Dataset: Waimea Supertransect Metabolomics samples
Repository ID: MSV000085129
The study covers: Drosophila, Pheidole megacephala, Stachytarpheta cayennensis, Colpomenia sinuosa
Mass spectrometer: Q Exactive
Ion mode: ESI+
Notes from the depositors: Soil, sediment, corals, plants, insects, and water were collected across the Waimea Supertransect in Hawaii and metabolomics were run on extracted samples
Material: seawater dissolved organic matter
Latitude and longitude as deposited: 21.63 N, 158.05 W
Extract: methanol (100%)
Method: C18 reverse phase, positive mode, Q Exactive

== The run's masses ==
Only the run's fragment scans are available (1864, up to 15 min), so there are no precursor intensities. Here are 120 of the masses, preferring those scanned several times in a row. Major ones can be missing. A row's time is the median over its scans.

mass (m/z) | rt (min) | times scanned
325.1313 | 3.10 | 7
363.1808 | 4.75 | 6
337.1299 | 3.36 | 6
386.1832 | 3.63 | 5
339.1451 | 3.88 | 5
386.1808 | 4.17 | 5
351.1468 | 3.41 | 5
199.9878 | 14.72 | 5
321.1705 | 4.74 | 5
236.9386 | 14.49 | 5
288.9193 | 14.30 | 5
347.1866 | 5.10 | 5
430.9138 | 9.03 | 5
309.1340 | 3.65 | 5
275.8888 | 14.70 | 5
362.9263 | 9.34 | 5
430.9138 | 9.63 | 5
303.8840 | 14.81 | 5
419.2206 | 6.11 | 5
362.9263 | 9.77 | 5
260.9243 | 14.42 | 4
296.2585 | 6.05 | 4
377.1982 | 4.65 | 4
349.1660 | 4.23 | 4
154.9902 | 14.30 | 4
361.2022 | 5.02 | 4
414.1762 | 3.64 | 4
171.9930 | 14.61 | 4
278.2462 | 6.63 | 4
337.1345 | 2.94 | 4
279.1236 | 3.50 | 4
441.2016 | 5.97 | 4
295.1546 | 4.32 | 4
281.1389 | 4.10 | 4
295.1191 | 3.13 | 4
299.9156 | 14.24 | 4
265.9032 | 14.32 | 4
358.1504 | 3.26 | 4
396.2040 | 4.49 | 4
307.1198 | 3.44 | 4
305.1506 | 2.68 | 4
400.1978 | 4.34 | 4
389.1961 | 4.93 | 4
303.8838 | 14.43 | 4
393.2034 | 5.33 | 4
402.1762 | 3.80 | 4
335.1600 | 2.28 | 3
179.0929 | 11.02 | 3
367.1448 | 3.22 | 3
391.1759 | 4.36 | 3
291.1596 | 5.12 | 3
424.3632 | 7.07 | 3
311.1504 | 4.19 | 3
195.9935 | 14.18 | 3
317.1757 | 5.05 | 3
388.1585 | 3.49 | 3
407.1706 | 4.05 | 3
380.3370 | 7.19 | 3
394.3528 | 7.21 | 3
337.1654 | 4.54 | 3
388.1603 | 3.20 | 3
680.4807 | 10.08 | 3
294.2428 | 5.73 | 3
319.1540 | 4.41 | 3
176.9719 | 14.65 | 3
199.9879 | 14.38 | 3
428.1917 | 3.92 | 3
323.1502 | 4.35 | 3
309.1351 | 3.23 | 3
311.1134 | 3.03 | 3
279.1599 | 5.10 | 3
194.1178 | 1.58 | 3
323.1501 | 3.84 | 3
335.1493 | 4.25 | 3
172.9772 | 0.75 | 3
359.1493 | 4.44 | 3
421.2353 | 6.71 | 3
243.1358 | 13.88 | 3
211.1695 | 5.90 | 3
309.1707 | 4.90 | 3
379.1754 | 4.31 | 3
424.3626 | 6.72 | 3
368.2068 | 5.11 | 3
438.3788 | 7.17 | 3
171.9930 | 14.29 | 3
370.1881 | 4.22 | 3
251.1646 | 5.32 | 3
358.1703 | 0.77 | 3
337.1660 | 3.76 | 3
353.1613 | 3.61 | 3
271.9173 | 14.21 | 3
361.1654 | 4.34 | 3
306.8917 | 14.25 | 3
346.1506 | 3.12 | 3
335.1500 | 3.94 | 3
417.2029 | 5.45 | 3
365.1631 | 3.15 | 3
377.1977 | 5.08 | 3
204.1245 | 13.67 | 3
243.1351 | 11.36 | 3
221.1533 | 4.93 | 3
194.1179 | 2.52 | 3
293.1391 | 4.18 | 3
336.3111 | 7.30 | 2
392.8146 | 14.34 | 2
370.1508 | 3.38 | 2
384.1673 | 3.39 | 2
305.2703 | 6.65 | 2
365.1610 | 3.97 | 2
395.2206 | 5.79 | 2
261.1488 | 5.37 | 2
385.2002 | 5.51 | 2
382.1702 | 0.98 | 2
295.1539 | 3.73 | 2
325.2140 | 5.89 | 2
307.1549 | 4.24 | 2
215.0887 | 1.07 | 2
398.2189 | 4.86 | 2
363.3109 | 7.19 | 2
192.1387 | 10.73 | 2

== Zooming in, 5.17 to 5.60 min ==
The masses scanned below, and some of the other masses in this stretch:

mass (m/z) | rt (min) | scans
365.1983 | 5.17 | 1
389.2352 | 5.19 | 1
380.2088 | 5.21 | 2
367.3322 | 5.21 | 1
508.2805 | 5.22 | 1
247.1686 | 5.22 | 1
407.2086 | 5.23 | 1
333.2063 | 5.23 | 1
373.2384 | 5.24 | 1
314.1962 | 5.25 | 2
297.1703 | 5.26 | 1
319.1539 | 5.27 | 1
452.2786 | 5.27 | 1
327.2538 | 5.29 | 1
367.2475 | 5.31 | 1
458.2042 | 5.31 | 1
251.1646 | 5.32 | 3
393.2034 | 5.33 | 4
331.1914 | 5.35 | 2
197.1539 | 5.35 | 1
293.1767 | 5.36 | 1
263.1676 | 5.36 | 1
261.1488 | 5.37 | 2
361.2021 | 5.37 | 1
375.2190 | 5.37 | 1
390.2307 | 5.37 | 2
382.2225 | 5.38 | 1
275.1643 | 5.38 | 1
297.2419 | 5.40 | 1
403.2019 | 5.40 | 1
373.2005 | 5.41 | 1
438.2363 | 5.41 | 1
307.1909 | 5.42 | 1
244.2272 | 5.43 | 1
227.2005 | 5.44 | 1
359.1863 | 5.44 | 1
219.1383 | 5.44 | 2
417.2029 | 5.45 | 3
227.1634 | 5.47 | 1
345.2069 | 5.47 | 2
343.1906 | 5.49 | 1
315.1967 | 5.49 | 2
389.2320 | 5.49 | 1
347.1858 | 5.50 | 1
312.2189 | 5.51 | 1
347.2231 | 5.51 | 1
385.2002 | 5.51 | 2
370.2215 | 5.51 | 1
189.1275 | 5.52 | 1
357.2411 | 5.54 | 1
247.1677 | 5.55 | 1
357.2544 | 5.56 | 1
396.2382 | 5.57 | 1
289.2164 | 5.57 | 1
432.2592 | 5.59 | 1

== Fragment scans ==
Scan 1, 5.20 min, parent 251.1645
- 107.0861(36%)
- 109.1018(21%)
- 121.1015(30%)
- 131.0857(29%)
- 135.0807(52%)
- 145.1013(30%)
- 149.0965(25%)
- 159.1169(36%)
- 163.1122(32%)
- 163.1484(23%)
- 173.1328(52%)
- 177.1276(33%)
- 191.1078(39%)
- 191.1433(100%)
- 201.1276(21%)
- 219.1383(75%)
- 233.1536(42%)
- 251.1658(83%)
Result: Ion C15H23O3+, likely [M+H]+ of C15H22O3; structure open. Confidence 0.96.
Peaks:
- 107.0861 = C8H11+
- 109.1018 = C8H13+
- 121.1015 = C9H13+
- 131.0857 = C10H11+
- 135.0807 = C9H11O+
- 145.1013 = C11H13+
- 149.0965 = C10H13O+
- 159.1169 = C12H15+ loss of C3H8O3
- 163.1122 = C11H15O+ loss of C4H8O2
- 163.1484 = C12H19+ loss of C3H4O3
- 173.1328 = C13H17+ loss of C2H6O3
- 177.1276 = C12H17O+ loss of C3H6O2
- 191.1078 = C12H15O2+ loss of C3H8O
- 191.1433 = C13H19O+ loss of C2H4O2
- 201.1276 = C14H17O+
- 219.1383 = C14H19O2+ loss of CH4O
- 233.1536 = C15H21O2+ loss of H2O
- 251.1658 = C15H23O3+ (precursor)

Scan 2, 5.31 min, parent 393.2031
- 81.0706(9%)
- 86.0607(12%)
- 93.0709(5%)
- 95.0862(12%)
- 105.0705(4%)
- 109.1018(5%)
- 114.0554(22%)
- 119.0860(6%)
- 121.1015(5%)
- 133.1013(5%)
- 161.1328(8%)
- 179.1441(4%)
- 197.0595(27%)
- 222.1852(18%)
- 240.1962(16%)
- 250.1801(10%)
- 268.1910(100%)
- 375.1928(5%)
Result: By mass alone: 161.1328 C12H17+, 121.1015 C9H13+, 119.0860 C9H11+, 114.0554 C5H8NO2+, 95.0862 C7H11+, 86.0607 C4H8NO+, 81.0706 C6H9+. Tentative formulas, best first: C20H29N2O6+ 0.37. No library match.

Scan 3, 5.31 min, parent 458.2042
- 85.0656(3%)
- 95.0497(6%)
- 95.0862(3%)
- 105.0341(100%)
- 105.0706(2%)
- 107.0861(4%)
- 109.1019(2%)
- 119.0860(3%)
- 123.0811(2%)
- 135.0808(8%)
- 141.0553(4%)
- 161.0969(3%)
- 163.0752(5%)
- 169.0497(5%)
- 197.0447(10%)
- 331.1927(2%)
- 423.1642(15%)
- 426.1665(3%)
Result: By mass alone: 95.0497 C6H7O+. Tentative formulas, best first: C21H32NO10+ 0.17. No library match. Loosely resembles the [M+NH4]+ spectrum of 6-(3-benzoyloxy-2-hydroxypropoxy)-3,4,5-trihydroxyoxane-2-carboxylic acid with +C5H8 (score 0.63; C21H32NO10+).

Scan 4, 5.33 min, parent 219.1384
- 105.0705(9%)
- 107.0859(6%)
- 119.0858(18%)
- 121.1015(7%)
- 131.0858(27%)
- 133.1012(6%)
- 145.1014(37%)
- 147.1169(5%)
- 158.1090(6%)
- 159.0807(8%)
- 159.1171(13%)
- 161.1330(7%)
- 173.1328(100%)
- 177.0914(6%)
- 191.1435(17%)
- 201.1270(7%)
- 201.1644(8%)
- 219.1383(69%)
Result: The ion is C14H19O2+. Confidence 1.00.
Peaks:
- 105.0705 = C8H9+
- 107.0859 = C8H11+
- 119.0858 = C9H11+
- 121.1015 = C9H13+ loss of C5H6O2
- 131.0858 = C10H11+ loss of C4H8O2
- 133.1012 = C10H13+ loss of C4H6O2
- 145.1014 = C11H13+ loss of C3H6O2
- 147.1169 = C11H15+ loss of C3H4O2
- 159.0807 = C11H11O+ loss of C3H8O
- 159.1171 = C12H15+ loss of C2H4O2
- 161.1330 = C12H17+ loss of C2H2O2
- 173.1328 = C13H17+ loss of CH2O2
- 177.0914 = C11H13O2+ loss of C3H6
- 191.1435 = C13H19O+ loss of CO
- 219.1383 = C14H19O2+ (precursor)

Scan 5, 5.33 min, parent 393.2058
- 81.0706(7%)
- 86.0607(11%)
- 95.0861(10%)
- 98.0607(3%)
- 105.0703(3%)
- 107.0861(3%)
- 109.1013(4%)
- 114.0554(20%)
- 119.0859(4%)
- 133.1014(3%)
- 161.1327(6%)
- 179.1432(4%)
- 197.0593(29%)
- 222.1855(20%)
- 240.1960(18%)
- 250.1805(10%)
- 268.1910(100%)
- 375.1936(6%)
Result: Tentative formulas, best first: C17H33N2O6S+ 0.59. If right, neutral C17H32N2O6S, [M+H]+. If C17H33N2O6S+: assigned ions: 268.1910 C15H26NO3+, 250.1805 C15H24NO2+, 240.1960 C14H26NO2+, 222.1855 C14H24NO+, 197.0593 C5H13N2O4S+, 161.1327 C12H17+, 114.0554 C5H8NO2+, 95.0861 C7H11+, 86.0607 C4H8NO+, 81.0706 C6H9+. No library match.

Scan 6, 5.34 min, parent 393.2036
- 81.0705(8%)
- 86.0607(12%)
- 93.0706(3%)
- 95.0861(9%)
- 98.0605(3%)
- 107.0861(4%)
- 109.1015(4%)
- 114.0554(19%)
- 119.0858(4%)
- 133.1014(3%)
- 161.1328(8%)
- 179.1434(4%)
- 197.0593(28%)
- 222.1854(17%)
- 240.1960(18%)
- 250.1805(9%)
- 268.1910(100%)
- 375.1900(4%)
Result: By mass alone: 161.1328 C12H17+, 114.0554 C5H8NO2+, 95.0861 C7H11+, 86.0607 C4H8NO+, 81.0705 C6H9+. Tentative formulas, best first: C17H33N2O6S+ 0.17; C20H29N2O6+ 0.12. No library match.

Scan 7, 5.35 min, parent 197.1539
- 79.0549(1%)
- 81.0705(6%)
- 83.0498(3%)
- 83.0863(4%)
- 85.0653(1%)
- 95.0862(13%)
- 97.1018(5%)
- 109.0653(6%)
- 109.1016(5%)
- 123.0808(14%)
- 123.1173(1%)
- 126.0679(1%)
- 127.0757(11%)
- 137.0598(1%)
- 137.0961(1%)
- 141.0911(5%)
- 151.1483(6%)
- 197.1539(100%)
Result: The ion is C12H21O2+. Confidence 1.00.
Peaks:
- 79.0549 = C6H7+
- 81.0705 = C6H9+
- 83.0498 = C5H7O+
- 83.0863 = C6H11+
- 85.0653 = C5H9O+
- 95.0862 = C7H11+
- 97.1018 = C7H13+
- 109.0653 = C7H9O+ loss of C5H12O
- 109.1016 = C8H13+ loss of C4H8O2
- 123.0808 = C8H11O+ loss of C4H10O
- 123.1173 = C9H15+ loss of C3H6O2
- 127.0757 = C7H11O2+ loss of C5H10
- 137.0961 = C9H13O+ loss of C3H8O
- 141.0911 = C8H13O2+ loss of C4H8
- 151.1483 = C11H19+ loss of CH2O2
- 197.1539 = C12H21O2+ (precursor)

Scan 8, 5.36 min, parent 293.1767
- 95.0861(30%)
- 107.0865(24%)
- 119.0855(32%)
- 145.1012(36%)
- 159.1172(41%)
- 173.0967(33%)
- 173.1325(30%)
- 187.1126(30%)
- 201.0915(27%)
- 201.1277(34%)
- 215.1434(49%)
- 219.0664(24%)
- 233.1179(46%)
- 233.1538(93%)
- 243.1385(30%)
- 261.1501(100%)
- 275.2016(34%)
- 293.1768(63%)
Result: The ion is C17H25O4+. Confidence 1.00.
Peaks:
- 95.0861 = C7H11+
- 107.0865 = C8H11+
- 119.0855 = C9H11+
- 145.1012 = C11H13+
- 159.1172 = C12H15+
- 173.0967 = C12H13O+
- 173.1325 = C13H17+
- 187.1126 = C13H15O+
- 201.1277 = C14H17O+ loss of C3H8O3
- 215.1434 = C15H19O+ loss of C2H6O3
- 233.1179 = C14H17O3+ loss of C3H8O
- 233.1538 = C15H21O2+ loss of C2H4O2
- 243.1385 = C16H19O2+
- 261.1501 = C16H21O3+ loss of CH4O
- 293.1768 = C17H25O4+ (precursor)

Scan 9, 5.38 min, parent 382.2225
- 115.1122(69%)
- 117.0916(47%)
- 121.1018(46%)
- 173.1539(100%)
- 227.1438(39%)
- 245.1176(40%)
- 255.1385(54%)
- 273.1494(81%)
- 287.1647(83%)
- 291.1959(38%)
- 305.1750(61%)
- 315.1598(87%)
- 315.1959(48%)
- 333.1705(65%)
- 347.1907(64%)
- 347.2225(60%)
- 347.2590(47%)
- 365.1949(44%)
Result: Ion C20H32NO6+, likely [M+NH4]+ of C20H28O6; structure open. Confidence 0.96.
Peaks:
- 115.1122 = C7H15O+
- 117.0916 = C6H13O2+
- 121.1018 = C9H13+
- 173.1539 = C10H21O2+
- 255.1385 = C17H19O2+
- 273.1494 = C17H21O3+
- 287.1647 = C18H23O3+
- 291.1959 = C18H27O3+ loss of C2H5NO3
- 305.1750 = C18H25O4+ loss of C2H7NO2
- 315.1598 = C19H23O4+
- 333.1705 = C19H25O5+

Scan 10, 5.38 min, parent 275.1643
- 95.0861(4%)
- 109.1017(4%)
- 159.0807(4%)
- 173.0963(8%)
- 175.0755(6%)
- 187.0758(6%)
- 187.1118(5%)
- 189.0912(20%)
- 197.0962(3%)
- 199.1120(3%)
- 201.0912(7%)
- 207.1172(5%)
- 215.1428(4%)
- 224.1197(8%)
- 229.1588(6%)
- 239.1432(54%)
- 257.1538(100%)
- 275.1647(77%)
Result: The ion is C17H23O3+. Confidence 1.00.
Peaks:
- 95.0861 = C7H11+
- 159.0807 = C11H11O+
- 173.0963 = C12H13O+
- 175.0755 = C11H11O2+
- 187.0758 = C12H11O2+ loss of C5H12O
- 187.1118 = C13H15O+ loss of C4H8O2
- 189.0912 = C12H13O2+ loss of C5H10O
- 201.0912 = C13H13O2+ loss of C4H10O
- 207.1172 = C16H15+
- 229.1588 = C16H21O+ loss of CH2O2
- 239.1432 = C17H19O+ loss of 2 H2O
- 257.1538 = C17H21O2+ loss of H2O
- 275.1647 = C17H23O3+ (precursor)

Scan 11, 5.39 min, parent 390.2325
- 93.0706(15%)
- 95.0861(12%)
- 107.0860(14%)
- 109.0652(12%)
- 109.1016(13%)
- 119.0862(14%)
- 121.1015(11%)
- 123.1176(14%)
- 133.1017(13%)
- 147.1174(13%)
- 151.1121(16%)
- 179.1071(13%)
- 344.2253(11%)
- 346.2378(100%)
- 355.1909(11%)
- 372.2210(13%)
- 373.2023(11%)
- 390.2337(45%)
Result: By mass alone: 147.1174 C11H15+, 133.1017 C10H13+, 123.1176 C9H15+, 121.1015 C9H13+, 119.0862 C9H11+, 109.1016 C8H13+, 109.0652 C7H9O+, 107.0860 C8H11+, 95.0861 C7H11+, 93.0706 C7H9+. No formula scored well. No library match.

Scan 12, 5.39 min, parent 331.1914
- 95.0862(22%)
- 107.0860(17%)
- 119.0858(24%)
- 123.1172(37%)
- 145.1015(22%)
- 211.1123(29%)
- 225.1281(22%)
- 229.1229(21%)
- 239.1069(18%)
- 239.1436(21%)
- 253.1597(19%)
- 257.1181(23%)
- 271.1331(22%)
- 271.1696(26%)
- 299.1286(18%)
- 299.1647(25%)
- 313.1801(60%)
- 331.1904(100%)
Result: The ion is C20H27O4+. Confidence 1.00.
Peaks:
- 95.0862 = C7H11+
- 107.0860 = C8H11+
- 119.0858 = C9H11+
- 123.1172 = C9H15+
- 145.1015 = C11H13+
- 211.1123 = C15H15O+
- 225.1281 = C16H17O+
- 229.1229 = C15H17O2+
- 239.1436 = C17H19O+ loss of C3H8O3
- 253.1597 = C18H21O+ loss of C2H6O3
- 257.1181 = C16H17O3+ loss of C4H10O
- 271.1331 = C17H19O3+ loss of C3H8O
- 271.1696 = C18H23O2+ loss of C2H4O2
- 299.1647 = C19H23O3+ loss of CH4O
- 313.1801 = C20H25O3+ loss of H2O
- 331.1904 = C20H27O4+ (precursor)

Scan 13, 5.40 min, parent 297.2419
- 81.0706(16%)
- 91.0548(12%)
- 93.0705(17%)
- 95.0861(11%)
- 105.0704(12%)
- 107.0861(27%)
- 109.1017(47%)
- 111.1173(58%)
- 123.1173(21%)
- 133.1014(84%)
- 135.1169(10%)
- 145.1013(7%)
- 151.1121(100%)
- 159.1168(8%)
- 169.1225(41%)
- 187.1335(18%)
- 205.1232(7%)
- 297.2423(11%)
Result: The ion is C18H33O3+. Confidence 0.97.
Peaks:
- 81.0706 = C6H9+
- 91.0548 = C7H7+
- 93.0705 = C7H9+
- 95.0861 = C7H11+
- 105.0704 = C8H9+
- 107.0861 = C8H11+
- 109.1017 = C8H13+
- 111.1173 = C8H15+
- 123.1173 = C9H15+
- 133.1014 = C10H13+
- 135.1169 = C10H15+
- 145.1013 = C11H13+
- 151.1121 = C10H15O+
- 159.1168 = C12H15+
- 169.1225 = C10H17O2+
- 187.1335 = C10H19O3+
- 297.2423 = C18H33O3+ (precursor)

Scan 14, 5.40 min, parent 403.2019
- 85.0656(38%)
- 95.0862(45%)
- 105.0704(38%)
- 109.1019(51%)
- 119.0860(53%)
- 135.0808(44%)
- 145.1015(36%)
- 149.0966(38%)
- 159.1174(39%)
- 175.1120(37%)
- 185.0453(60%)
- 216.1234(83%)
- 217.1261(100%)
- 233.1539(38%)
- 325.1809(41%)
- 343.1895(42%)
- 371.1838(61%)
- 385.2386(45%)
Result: By mass alone: 159.1174 C12H15+, 145.1015 C11H13+, 119.0860 C9H11+, 109.1019 C8H13+, 105.0704 C8H9+, 95.0862 C7H11+, 85.0656 C5H9O+. No formula scored well. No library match.

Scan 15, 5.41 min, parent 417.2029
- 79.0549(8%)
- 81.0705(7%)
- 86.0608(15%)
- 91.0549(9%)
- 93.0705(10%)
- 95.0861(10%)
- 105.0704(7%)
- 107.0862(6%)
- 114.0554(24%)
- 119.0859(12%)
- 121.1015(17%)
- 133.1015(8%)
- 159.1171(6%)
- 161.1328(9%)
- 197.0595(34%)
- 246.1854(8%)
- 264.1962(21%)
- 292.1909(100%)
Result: Best ion formula, uncertain: C25H30NaO4+. This ion alone may not settle the call. Some main peaks are unassigned, so the spectrum may be mixed.

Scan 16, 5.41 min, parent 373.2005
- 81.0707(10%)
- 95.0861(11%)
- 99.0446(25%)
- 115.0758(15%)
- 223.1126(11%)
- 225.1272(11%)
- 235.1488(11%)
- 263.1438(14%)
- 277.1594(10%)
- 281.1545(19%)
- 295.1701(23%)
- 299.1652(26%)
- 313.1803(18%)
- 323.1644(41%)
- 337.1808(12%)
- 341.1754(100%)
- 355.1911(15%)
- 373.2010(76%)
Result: The ion is C22H29O5+. Confidence 0.98.
Peaks:
- 81.0707 = C6H9+
- 95.0861 = C7H11+
- 99.0446 = C5H7O2+
- 115.0758 = C6H11O2+
- 223.1126 = C16H15O+
- 225.1272 = C16H17O+
- 235.1488 = C18H19+
- 263.1438 = C19H19O+
- 277.1594 = C20H21O+
- 281.1545 = C19H21O2+ loss of C3H8O3
- 295.1701 = C20H23O2+ loss of C2H6O3
- 299.1652 = C19H23O3+ loss of C3H6O2
- 313.1803 = C20H25O3+ loss of C2H4O2
- 323.1644 = C21H23O3+
- 337.1808 = C22H25O3+ loss of 2 H2O
- 341.1754 = C21H25O4+ loss of CH4O
- 355.1911 = C22H27O4+ loss of H2O
- 373.2010 = C22H29O5+ (precursor)

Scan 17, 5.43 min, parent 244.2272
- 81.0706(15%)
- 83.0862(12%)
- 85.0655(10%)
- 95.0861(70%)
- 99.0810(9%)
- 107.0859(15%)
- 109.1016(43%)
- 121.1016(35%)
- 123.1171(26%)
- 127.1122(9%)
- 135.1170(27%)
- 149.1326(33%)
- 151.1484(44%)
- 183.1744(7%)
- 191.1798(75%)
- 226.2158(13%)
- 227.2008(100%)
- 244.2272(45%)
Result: The ion is C14H30NO2+. Confidence 1.00.
Peaks:
- 81.0706 = C6H9+
- 83.0862 = C6H11+
- 85.0655 = C5H9O+
- 95.0861 = C7H11+
- 99.0810 = C6H11O+
- 107.0859 = C8H11+
- 109.1016 = C8H13+
- 121.1016 = C9H13+
- 123.1171 = C9H15+
- 127.1122 = C8H15O+
- 149.1326 = C11H17+
- 151.1484 = C11H19+
- 183.1744 = C12H23O+ loss of C2H7NO
- 191.1798 = C14H23+ loss of 2 H2O + NH3
- 227.2008 = C14H27O2+ loss of NH3
- 244.2272 = C14H30NO2+ (precursor)

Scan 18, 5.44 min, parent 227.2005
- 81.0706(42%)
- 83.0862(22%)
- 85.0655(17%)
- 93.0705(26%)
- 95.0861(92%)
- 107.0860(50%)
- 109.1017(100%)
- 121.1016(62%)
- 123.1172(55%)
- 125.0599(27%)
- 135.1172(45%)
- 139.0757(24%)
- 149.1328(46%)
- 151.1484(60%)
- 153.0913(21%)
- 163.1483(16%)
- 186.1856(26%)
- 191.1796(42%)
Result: Ion C14H27O2+, likely [M+H]+ of C14H26O2; structure open. Confidence 0.97.
Peaks:
- 81.0706 = C6H9+
- 83.0862 = C6H11+
- 85.0655 = C5H9O+
- 93.0705 = C7H9+
- 95.0861 = C7H11+
- 107.0860 = C8H11+
- 109.1017 = C8H13+
- 121.1016 = C9H13+
- 123.1172 = C9H15+
- 149.1328 = C11H17+
- 151.1484 = C11H19+ loss of C3H8O2
- 163.1483 = C12H19+
- 191.1796 = C14H23+ loss of 2 H2O

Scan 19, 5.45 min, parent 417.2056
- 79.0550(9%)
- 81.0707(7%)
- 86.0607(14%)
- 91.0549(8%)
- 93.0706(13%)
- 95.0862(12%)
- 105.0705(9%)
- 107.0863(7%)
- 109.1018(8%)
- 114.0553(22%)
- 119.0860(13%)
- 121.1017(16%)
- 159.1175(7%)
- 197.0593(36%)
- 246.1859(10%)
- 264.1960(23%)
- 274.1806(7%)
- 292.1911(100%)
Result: By mass alone: 159.1175 C12H15+, 121.1017 C9H13+, 119.0860 C9H11+, 114.0553 C5H8NO2+, 109.1018 C8H13+, 107.0863 C8H11+, 105.0705 C8H9+, 95.0862 C7H11+, 93.0706 C7H9+, 91.0549 C7H7+, 86.0607 C4H8NO+, 81.0707 C6H9+, 79.0550 C6H7+. Tentative formulas, best first: C19H33N2O6S+ 0.31. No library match.

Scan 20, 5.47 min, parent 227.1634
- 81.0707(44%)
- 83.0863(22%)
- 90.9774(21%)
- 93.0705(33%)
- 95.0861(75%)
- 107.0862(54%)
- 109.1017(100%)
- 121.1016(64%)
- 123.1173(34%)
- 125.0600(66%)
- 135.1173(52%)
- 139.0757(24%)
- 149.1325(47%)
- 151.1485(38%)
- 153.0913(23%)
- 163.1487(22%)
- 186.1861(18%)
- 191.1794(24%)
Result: The ion is C13H23O3+. Confidence 1.00.
Peaks:
- 81.0707 = C6H9+
- 83.0863 = C6H11+
- 93.0705 = C7H9+
- 95.0861 = C7H11+
- 107.0862 = C8H11+
- 109.1017 = C8H13+
- 121.1016 = C9H13+
- 123.1173 = C9H15+
- 125.0600 = C7H9O2+
- 135.1173 = C10H15+ loss of C3H8O3
- 139.0757 = C8H11O2+ loss of C5H12O
- 149.1325 = C11H17+ loss of C2H6O3
- 151.1485 = C11H19+ loss of C2H4O3
- 153.0913 = C9H13O2+ loss of C4H10O
- 163.1487 = C12H19+ loss of CH2O2 + H2O

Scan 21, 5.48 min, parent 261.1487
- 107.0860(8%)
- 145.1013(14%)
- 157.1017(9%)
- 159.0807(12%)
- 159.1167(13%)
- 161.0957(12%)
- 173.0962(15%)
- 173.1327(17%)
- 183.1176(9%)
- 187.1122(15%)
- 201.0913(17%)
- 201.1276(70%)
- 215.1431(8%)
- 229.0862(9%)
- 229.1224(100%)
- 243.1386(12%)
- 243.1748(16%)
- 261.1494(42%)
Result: The ion is C16H21O3+. Confidence 1.00.
Peaks:
- 107.0860 = C8H11+
- 145.1013 = C11H13+
- 157.1017 = C12H13+
- 159.0807 = C11H11O+
- 159.1167 = C12H15+
- 173.0962 = C12H13O+ loss of C4H8O2
- 173.1327 = C13H17+ loss of C3H4O3
- 183.1176 = C14H15+ loss of C2H6O3
- 187.1122 = C13H15O+ loss of C3H6O2
- 201.0913 = C13H13O2+ loss of C3H8O
- 201.1276 = C14H17O+ loss of C2H4O2
- 215.1431 = C15H19O+ loss of CH2O2
- 229.1224 = C15H17O2+ loss of CH4O
- 243.1386 = C16H19O2+ loss of H2O
- 261.1494 = C16H21O3+ (precursor)

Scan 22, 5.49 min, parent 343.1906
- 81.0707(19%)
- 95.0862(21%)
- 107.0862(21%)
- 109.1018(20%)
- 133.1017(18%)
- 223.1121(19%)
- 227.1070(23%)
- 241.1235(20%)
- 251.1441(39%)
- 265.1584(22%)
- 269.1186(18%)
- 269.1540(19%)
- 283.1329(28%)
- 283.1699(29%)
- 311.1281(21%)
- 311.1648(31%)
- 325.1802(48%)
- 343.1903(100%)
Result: The ion is C21H27O4+. Confidence 0.99.
Peaks:
- 81.0707 = C6H9+
- 95.0862 = C7H11+
- 107.0862 = C8H11+
- 109.1018 = C8H13+
- 133.1017 = C10H13+
- 223.1121 = C16H15O+
- 227.1070 = C15H15O2+
- 241.1235 = C16H17O2+
- 251.1441 = C18H19O+ loss of C3H8O3
- 265.1584 = C19H21O+ loss of C2H6O3
- 269.1186 = C17H17O3+ loss of C4H10O
- 269.1540 = C18H21O2+ loss of C3H6O2
- 283.1329 = C18H19O3+ loss of C3H8O
- 283.1699 = C19H23O2+ loss of C2H4O2
- 311.1648 = C20H23O3+ loss of CH4O
- 325.1802 = C21H25O3+ loss of H2O
- 343.1903 = C21H27O4+ (precursor)

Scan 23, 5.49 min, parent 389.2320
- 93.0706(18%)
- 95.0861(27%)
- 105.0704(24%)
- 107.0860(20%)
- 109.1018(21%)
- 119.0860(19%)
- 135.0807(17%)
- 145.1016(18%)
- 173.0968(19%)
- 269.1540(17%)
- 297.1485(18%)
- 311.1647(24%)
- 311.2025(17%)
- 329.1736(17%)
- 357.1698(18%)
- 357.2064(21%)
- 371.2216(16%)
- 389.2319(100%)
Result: The ion is C23H33O5+. Confidence 0.96.
Peaks:
- 93.0706 = C7H9+
- 95.0861 = C7H11+
- 105.0704 = C8H9+
- 107.0860 = C8H11+
- 109.1018 = C8H13+
- 119.0860 = C9H11+
- 135.0807 = C9H11O+
- 145.1016 = C11H13+
- 173.0968 = C12H13O+
- 269.1540 = C18H21O2+
- 311.1647 = C20H23O3+
- 311.2025 = C21H27O2+ loss of C2H6O3
- 357.2064 = C22H29O4+ loss of CH4O
- 371.2216 = C23H31O4+ loss of H2O
- 389.2319 = C23H33O5+ (precursor)

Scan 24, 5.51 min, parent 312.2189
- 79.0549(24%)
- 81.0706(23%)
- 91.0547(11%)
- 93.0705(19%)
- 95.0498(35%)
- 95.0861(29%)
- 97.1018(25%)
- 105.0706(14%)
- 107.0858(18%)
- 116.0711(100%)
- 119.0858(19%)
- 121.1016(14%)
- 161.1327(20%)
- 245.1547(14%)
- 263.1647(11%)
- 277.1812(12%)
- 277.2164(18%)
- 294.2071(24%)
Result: By mass alone: 161.1327 C12H17+, 121.1016 C9H13+, 119.0858 C9H11+, 116.0711 C5H10NO2+, 107.0858 C8H11+, 105.0706 C8H9+, 97.1018 C7H13+, 95.0861 C7H11+, 95.0498 C6H7O+, 93.0705 C7H9+, 91.0547 C7H7+, 81.0706 C6H9+, 79.0549 C6H7+. No formula scored well. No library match.

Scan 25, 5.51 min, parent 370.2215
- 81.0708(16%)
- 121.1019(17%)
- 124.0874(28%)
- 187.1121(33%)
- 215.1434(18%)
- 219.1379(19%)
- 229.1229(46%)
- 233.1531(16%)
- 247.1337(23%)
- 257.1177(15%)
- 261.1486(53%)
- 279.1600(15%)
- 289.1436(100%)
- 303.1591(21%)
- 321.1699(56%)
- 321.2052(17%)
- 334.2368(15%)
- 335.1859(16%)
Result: Ion C19H32NO6+, likely [M+NH4]+ of C19H28O6; structure open. Confidence 0.96.
Peaks:
- 81.0708 = C6H9+
- 121.1019 = C9H13+
- 187.1121 = C13H15O+
- 219.1379 = C14H19O2+
- 257.1177 = C16H17O3+
- 261.1486 = C16H21O3+
- 279.1600 = C16H23O4+ loss of C3H9NO2
- 289.1436 = C17H21O4+
- 303.1591 = C18H23O4+
- 321.1699 = C18H25O5+
- 335.1859 = C19H27O5+ loss of H2O + NH3

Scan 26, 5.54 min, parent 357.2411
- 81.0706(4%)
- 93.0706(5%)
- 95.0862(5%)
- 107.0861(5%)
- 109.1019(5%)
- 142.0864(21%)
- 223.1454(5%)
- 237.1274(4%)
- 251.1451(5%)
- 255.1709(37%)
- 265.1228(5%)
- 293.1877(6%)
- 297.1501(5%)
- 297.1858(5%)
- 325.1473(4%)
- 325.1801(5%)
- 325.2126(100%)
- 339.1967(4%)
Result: The ion is C21H34NaO3+. This ion alone may not settle the call.

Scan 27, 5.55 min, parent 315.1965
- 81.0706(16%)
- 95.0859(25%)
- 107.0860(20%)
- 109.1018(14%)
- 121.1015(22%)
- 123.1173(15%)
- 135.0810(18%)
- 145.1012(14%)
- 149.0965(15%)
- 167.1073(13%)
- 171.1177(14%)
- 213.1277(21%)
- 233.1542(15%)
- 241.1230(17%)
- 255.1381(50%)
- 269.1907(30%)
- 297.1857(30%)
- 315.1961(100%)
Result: The ion is C20H27O3+. Confidence 1.00.
Peaks:
- 81.0706 = C6H9+
- 95.0859 = C7H11+
- 107.0860 = C8H11+
- 109.1018 = C8H13+
- 121.1015 = C9H13+
- 123.1173 = C9H15+
- 135.0810 = C9H11O+
- 145.1012 = C11H13+
- 149.0965 = C10H13O+
- 167.1073 = C10H15O2+
- 171.1177 = C13H15+
- 213.1277 = C15H17O+
- 233.1542 = C15H21O2+ loss of C5H6O
- 241.1230 = C16H17O2+ loss of C4H10O
- 255.1381 = C17H19O2+ loss of C3H8O
- 269.1907 = C19H25O+ loss of CH2O2
- 297.1857 = C20H25O2+ loss of H2O
- 315.1961 = C20H27O3+ (precursor)

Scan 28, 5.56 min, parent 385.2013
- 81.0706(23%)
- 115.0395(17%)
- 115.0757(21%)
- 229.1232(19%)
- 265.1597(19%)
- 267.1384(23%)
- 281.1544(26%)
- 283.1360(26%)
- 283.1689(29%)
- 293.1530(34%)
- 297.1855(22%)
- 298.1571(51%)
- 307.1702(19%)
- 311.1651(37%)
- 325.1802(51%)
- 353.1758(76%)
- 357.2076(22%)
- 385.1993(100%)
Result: Precursor loses CO to 357.2076, CH4O to 353.1758, C2H4O2 to 325.1802. By mass alone: 115.0757 C6H11O2+, 115.0395 C5H7O3+, 81.0706 C6H9+. No formula scored well. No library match.

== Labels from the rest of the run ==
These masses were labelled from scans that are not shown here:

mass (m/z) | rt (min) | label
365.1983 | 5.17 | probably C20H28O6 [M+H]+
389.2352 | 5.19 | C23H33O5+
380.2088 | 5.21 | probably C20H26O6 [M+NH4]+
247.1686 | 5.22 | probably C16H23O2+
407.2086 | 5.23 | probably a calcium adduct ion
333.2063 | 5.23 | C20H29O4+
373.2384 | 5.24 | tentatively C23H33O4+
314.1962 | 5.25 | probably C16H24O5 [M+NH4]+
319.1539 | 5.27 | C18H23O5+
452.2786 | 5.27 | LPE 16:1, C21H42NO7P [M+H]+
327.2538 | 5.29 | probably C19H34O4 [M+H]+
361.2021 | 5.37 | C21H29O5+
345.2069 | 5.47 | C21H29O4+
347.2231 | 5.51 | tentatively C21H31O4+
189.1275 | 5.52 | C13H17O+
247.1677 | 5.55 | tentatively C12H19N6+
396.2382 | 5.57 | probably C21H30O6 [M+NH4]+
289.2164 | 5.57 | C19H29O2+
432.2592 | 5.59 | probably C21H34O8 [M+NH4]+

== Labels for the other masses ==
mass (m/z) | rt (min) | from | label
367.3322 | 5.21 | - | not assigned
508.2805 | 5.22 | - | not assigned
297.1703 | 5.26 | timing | probably [M+H]+ of the molecule that gives 314.1962 (C16H24O5)
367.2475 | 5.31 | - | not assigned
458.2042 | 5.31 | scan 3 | not assigned
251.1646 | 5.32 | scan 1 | probably C15H22O3 [M+H]+
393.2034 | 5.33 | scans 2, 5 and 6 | not assigned
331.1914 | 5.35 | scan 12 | C20H27O4+
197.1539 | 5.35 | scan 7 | C12H21O2+
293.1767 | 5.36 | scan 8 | C17H25O4+
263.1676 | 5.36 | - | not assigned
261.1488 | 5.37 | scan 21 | C16H21O3+
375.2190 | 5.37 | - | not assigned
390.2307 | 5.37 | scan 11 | not assigned
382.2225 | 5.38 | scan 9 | probably C20H28O6 [M+NH4]+
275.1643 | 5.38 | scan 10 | C17H23O3+
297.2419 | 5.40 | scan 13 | C18H33O3+
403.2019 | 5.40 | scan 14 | not assigned
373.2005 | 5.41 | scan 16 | C22H29O5+
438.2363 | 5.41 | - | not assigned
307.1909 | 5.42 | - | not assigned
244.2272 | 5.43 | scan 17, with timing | probably [M+NH4]+ of the molecule that gives 227.2005 (C14H26O2)
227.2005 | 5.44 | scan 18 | probably C14H26O2 [M+H]+
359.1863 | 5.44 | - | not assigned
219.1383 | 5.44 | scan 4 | C14H19O2+
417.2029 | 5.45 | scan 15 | tentatively C25H30NaO4+ (the spectrum may be mixed)
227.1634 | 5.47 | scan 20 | C13H23O3+
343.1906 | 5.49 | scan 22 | C21H27O4+
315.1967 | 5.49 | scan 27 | C20H27O3+
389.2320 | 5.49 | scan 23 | C23H33O5+
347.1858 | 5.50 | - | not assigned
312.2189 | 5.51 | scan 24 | not assigned
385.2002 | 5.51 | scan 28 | not assigned
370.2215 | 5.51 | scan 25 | probably C19H28O6 [M+NH4]+
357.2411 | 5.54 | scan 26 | probably C21H34NaO3+
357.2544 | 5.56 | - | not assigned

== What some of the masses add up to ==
- At 5.25 min, 2 masses probably come from one molecule, C16H24O5: 314.1962 [M+NH4]+ and 297.1703 [M+H]+.
- At 5.44 min, 2 masses probably come from one molecule, C14H26O2: 227.2005 [M+H]+ and 244.2272 [M+NH4]+.